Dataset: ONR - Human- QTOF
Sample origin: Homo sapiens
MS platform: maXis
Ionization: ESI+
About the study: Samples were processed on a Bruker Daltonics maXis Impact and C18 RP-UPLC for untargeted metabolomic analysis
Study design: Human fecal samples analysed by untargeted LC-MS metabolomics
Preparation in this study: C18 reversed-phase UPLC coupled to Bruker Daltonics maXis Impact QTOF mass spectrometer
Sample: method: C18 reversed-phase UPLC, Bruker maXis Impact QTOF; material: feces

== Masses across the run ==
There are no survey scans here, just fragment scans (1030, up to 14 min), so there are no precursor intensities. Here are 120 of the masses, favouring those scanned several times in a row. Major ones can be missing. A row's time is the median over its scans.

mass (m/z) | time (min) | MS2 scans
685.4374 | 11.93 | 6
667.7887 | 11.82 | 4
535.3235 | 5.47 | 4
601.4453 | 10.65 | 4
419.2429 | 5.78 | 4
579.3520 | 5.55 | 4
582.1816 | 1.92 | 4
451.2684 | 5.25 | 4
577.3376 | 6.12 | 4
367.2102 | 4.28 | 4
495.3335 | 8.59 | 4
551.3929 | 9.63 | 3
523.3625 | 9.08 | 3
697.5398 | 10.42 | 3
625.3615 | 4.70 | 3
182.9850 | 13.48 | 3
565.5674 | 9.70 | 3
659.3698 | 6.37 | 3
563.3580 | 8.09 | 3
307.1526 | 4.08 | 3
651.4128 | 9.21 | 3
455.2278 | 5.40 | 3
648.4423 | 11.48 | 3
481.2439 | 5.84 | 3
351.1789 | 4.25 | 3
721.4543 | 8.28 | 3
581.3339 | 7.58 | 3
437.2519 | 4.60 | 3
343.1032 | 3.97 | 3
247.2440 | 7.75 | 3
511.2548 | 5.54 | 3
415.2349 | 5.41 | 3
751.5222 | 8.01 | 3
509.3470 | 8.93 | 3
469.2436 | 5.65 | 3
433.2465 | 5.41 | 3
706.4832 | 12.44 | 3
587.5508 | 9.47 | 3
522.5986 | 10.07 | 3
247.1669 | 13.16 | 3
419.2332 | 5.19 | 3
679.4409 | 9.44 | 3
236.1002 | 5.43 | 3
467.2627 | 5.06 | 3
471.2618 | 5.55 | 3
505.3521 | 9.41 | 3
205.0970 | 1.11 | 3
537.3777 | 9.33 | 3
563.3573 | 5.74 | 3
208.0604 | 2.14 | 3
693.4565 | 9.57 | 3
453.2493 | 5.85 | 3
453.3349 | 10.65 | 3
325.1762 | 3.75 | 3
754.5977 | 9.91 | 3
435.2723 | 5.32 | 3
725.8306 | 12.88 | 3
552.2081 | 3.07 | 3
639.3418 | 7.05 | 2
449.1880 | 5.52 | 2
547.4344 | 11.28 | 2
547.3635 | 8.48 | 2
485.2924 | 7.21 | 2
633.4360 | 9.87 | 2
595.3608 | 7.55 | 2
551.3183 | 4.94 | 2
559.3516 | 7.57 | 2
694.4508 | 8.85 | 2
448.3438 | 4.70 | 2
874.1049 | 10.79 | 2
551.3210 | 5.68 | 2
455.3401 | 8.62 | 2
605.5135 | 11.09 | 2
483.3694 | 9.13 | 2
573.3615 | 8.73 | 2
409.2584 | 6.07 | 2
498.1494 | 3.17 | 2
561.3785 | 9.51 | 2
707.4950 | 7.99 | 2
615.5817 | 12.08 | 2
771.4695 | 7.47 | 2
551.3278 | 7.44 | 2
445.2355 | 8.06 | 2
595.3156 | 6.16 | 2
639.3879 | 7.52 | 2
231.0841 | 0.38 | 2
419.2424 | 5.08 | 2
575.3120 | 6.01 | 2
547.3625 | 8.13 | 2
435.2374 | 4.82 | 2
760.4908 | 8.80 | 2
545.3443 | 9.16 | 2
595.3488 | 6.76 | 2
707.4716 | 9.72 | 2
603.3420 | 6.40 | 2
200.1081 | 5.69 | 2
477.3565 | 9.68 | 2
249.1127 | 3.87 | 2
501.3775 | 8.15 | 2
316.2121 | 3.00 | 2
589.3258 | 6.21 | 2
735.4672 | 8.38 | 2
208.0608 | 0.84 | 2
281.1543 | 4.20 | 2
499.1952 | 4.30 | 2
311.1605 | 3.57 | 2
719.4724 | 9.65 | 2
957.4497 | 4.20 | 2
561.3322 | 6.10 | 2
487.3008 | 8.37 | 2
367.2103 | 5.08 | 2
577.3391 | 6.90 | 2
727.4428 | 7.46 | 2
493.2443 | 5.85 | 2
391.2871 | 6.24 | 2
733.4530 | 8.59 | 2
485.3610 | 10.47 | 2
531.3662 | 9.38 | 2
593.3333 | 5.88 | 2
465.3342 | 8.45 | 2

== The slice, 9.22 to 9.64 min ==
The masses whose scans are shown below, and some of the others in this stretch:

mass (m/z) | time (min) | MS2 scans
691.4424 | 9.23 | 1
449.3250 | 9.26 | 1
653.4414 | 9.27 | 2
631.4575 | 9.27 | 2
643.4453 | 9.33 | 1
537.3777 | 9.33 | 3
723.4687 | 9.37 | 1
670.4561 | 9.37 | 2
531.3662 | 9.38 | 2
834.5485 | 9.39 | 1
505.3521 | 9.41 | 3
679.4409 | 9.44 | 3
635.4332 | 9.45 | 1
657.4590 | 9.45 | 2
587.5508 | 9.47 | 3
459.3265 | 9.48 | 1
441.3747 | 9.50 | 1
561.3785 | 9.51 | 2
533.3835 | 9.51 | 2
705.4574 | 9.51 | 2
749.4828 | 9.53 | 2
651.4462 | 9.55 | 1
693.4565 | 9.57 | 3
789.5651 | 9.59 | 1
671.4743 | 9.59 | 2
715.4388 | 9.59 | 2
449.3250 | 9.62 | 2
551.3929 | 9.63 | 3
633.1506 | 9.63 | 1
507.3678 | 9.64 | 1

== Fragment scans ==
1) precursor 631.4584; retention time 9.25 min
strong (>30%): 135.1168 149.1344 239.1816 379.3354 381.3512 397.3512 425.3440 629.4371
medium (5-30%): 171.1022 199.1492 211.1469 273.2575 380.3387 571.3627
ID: By mass alone: 149.1344 C11H17+. Formula candidates: C38H63O7+ 0.43. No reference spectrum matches.

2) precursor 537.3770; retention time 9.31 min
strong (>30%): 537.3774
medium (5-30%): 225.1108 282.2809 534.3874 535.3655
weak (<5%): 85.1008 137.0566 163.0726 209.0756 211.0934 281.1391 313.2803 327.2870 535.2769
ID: Ion formula probably C29H54NaO7+. This scan alone may not settle the call.

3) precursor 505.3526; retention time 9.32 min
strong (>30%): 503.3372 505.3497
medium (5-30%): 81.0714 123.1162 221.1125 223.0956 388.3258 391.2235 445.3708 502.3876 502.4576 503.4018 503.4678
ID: Ion formula probably C30H49O6+. This scan alone may not settle the call.

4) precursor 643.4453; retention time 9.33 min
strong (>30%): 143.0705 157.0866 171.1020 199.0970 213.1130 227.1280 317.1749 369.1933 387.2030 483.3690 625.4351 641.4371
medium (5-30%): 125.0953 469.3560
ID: Ion formula probably C35H63O10+.
Assigned peaks:
m/z 125.0953 C8H13O+
m/z 143.0705 C7H11O3+
m/z 157.0866 C8H13O3+
m/z 171.1020 C9H15O3+
m/z 199.0970 C10H15O4+
m/z 213.1130 C11H17O4+
m/z 227.1280 C12H19O4+
m/z 317.1749 C19H25O4+
m/z 369.1933 C19H29O7+
m/z 387.2030 C19H31O8+
m/z 469.3560 C27H49O6+
m/z 483.3690 C28H51O6+
m/z 625.4351 C35H61O9+

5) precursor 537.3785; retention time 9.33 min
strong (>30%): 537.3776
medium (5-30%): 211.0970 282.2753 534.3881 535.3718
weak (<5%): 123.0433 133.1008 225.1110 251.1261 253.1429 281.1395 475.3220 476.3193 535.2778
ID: Ion formula probably C29H54NaO7+. This scan alone may not settle the call.

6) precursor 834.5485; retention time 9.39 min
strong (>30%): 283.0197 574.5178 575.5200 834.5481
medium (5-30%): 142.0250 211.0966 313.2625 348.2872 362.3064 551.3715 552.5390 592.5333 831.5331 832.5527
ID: Likely the lipid PI-Cer 35:0;O3 (C41H82NO12P, [M+Na]+). This ion alone may not settle the call.
Assigned peaks:
m/z 552.5390 C35H70NO3+
m/z 834.5481 C41H82NNaO12P+ (precursor)

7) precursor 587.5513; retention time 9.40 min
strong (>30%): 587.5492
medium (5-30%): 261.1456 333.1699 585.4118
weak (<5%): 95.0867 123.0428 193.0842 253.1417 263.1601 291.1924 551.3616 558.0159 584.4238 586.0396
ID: Ion formula probably C36H72N2NaO2+. This ion alone may not settle the call.

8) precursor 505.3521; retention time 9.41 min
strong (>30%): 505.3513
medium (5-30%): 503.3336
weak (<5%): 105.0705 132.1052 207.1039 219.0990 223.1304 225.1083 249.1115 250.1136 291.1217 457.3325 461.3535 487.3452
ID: Ion formula probably C30H49O6+. This scan alone may not settle the call.

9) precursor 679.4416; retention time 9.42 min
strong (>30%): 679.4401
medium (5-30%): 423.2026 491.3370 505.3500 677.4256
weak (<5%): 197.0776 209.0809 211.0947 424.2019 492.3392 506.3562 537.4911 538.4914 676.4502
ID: Ion formula C36H64NaO10+; adduct and structure open. This scan alone may not settle the call.
Assigned peaks:
m/z 197.0776 C8H14NaO4+
m/z 423.2026 C20H32NaO8+
m/z 679.4401 C36H64NaO10+ (precursor)

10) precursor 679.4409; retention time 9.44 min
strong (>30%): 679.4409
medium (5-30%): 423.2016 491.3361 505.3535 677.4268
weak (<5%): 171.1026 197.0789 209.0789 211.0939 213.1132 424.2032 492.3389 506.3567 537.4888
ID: Ion formula probably C36H64NaO10+.
Assigned peaks:
m/z 171.1026 C9H15O3+
m/z 197.0789 C8H14NaO4+
m/z 209.0789 C9H14NaO4+
m/z 211.0939 C9H16NaO4+
m/z 213.1132 C11H17O4+
m/z 423.2016 C20H32NaO8+
m/z 679.4409 C36H64NaO10+ (precursor)

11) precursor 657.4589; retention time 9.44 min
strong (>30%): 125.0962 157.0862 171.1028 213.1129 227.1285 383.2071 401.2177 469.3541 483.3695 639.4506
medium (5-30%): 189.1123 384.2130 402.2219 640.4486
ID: Ion formula probably C36H65O10+.
Assigned peaks:
m/z 125.0962 C8H13O+
m/z 157.0862 C8H13O3+
m/z 171.1028 C9H15O3+
m/z 189.1123 C9H17O4+
m/z 213.1129 C11H17O4+
m/z 227.1285 C12H19O4+
m/z 383.2071 C20H31O7+
m/z 401.2177 C20H33O8+
m/z 469.3541 C27H49O6+
m/z 483.3695 C28H51O6+
m/z 639.4506 C36H63O9+

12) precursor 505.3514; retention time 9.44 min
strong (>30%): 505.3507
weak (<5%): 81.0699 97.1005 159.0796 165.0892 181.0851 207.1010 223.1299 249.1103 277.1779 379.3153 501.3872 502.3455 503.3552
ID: Ion formula probably C28H50NaO6+. This scan alone may not settle the call.
Assigned peaks:
m/z 81.0699 C6H9+
m/z 97.1005 C7H13+
m/z 165.0892 C8H14NaO2+
m/z 223.1299 C11H20NaO3+
m/z 379.3153 C22H44NaO3+
m/z 505.3507 C28H50NaO6+ (precursor)

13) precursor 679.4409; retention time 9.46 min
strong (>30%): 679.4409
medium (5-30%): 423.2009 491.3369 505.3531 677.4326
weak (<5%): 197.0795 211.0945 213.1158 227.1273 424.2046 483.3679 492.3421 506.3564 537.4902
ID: Ion formula probably C36H64NaO10+.
Assigned peaks:
m/z 211.0945 C9H16NaO4+
m/z 423.2009 C20H32NaO8+
m/z 679.4409 C36H64NaO10+ (precursor)

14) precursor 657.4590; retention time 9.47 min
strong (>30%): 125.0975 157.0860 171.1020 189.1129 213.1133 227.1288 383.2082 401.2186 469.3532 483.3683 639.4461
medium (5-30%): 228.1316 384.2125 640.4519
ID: Ion formula probably C36H65O10+.
Assigned peaks:
m/z 125.0975 C8H13O+
m/z 157.0860 C8H13O3+
m/z 171.1020 C9H15O3+
m/z 189.1129 C9H17O4+
m/z 213.1133 C11H17O4+
m/z 227.1288 C12H19O4+
m/z 383.2082 C20H31O7+
m/z 401.2186 C20H33O8+
m/z 469.3532 C27H49O6+
m/z 483.3683 C28H51O6+
m/z 639.4461 C36H63O9+

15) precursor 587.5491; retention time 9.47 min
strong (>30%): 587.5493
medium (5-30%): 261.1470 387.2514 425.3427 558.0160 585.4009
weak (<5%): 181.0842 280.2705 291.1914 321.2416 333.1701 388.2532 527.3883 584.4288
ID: Ion formula C36H72N2NaO2+; adduct and structure open. This ion alone may not settle the call.

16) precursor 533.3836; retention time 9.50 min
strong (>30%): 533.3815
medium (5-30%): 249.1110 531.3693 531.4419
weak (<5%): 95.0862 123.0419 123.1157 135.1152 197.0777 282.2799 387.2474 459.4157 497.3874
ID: Ion formula probably C30H54NaO6+. This scan alone may not settle the call.

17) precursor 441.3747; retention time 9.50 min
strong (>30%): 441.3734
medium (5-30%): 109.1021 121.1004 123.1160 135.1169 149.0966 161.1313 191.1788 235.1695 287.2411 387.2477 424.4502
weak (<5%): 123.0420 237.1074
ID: Ion C30H49O2+, likely [M+H]+ of C30H48O2; structure open.
Assigned peaks:
m/z 109.1021 C8H13+
m/z 121.1004 C9H13+
m/z 123.1160 C9H15+
m/z 135.1169 C10H15+
m/z 149.0966 C10H13O+
m/z 161.1313 C12H17+
m/z 191.1788 C14H23+
m/z 235.1695 C15H23O2+
m/z 287.2411 C20H31O+
m/z 441.3734 C30H49O2+ (precursor)
Ranked candidates for C30H48O2 [M+H]+:
11-oxo-alpha-amyrin, CC1CCC2(C)CCC3(C)C(=CC(=O)C4C5(C)CCC(O)C(C)(C)C5CCC43C)C2C1C: 34%
something else: 66%

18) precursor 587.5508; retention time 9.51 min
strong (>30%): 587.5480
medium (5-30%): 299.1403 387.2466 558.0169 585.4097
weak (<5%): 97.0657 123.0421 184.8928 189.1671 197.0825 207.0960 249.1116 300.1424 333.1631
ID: Ion formula C36H72N2NaO2+; adduct and structure open. This ion alone may not settle the call.

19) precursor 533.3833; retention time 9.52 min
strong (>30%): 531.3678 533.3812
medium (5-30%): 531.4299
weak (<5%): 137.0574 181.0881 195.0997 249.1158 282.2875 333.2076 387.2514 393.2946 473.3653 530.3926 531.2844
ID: Ion formula probably C30H54NaO6+. This scan alone may not settle the call.

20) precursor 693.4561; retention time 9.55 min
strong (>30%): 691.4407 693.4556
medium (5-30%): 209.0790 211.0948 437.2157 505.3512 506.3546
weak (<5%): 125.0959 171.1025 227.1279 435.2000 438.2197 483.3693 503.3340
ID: Ion formula C37H66NaO10+; adduct and structure open.

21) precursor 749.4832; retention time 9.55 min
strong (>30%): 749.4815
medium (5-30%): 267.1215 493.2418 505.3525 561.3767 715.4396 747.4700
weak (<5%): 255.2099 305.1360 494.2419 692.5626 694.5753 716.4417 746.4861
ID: No confident formula. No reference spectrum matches.

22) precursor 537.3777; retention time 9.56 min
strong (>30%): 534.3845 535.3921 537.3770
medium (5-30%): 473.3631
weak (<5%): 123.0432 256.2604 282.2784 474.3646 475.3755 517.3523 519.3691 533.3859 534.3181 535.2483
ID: Ion formula probably C29H54NaO7+. This scan alone may not settle the call.

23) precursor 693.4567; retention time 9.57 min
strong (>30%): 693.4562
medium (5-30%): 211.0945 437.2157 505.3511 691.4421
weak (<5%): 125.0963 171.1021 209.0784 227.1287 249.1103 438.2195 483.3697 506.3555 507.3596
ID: Ion formula probably C37H66NaO10+.
Assigned peaks:
m/z 125.0963 C8H13O+
m/z 171.1021 C9H15O3+
m/z 209.0784 C9H14NaO4+
m/z 211.0945 C9H16NaO4+
m/z 437.2157 C21H34NaO8+
m/z 693.4562 C37H66NaO10+ (precursor)

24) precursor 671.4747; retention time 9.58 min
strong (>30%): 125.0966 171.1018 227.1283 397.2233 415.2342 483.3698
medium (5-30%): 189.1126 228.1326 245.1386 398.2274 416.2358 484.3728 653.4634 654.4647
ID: Ion formula probably C37H67O10+.
Assigned peaks:
m/z 125.0966 C8H13O+
m/z 171.1018 C9H15O3+
m/z 189.1126 C9H17O4+
m/z 227.1283 C12H19O4+
m/z 245.1386 C12H21O5+
m/z 397.2233 C21H33O7+
m/z 415.2342 C21H35O8+
m/z 483.3698 C28H51O6+
m/z 653.4634 C37H65O9+

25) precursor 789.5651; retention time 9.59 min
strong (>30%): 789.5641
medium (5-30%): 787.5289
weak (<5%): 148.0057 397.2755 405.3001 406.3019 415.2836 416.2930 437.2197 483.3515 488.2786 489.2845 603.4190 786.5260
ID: Ion formula probably C48H78NaO7+. This scan alone may not settle the call.
Assigned peaks:
m/z 603.4190 C34H60NaO7+
m/z 789.5641 C48H78NaO7+ (precursor)

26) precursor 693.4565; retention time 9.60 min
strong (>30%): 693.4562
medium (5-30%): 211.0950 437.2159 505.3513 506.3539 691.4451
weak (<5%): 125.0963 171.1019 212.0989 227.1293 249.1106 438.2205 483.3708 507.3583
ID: Ion formula probably C37H66NaO10+.
Assigned peaks:
m/z 125.0963 C8H13O+
m/z 171.1019 C9H15O3+
m/z 227.1293 C12H19O4+
m/z 437.2159 C21H34NaO8+
m/z 693.4562 C37H66NaO10+ (precursor)

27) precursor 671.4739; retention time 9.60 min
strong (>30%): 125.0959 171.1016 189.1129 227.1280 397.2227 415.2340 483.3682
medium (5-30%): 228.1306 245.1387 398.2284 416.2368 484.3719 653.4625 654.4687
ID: Ion formula probably C37H67O10+.
Assigned peaks:
m/z 125.0959 C8H13O+
m/z 171.1016 C9H15O3+
m/z 189.1129 C9H17O4+
m/z 227.1280 C12H19O4+
m/z 245.1387 C12H21O5+
m/z 397.2227 C21H33O7+
m/z 415.2340 C21H35O8+
m/z 483.3682 C28H51O6+
m/z 653.4625 C37H65O9+

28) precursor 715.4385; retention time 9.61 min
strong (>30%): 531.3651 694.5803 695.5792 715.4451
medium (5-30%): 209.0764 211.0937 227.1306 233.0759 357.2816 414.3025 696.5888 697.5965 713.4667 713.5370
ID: No confident formula. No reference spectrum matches.

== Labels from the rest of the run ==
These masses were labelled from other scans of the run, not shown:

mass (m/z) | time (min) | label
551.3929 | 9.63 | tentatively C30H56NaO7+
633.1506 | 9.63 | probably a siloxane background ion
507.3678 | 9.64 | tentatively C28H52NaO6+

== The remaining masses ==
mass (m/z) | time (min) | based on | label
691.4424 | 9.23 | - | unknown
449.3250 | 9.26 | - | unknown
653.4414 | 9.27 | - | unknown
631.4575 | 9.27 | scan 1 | unknown
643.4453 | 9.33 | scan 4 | tentatively C35H63O10+
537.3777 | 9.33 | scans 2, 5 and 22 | tentatively C29H54NaO7+
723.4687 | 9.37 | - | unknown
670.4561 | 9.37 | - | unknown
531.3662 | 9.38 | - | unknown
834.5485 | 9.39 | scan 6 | likely PI-Cer 35:0;O3, C41H82NO12P [M+Na]+
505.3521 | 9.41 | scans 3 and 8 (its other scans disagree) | tentatively C30H49O6+
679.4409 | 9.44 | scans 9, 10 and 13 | probably C36H64NaO10+
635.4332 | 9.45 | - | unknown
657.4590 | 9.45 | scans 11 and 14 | tentatively C36H65O10+
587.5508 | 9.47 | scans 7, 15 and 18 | tentatively C36H72N2NaO2+
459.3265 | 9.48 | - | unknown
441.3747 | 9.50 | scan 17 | probably C30H48O2 [M+H]+
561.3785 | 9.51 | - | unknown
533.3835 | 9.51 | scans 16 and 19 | tentatively C30H54NaO6+
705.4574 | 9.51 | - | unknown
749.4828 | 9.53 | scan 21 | unknown
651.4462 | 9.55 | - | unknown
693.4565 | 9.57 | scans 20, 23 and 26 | probably C37H66NaO10+
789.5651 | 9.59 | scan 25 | tentatively C48H78NaO7+
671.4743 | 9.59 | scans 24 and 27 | tentatively C37H67O10+
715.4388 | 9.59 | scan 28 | unknown
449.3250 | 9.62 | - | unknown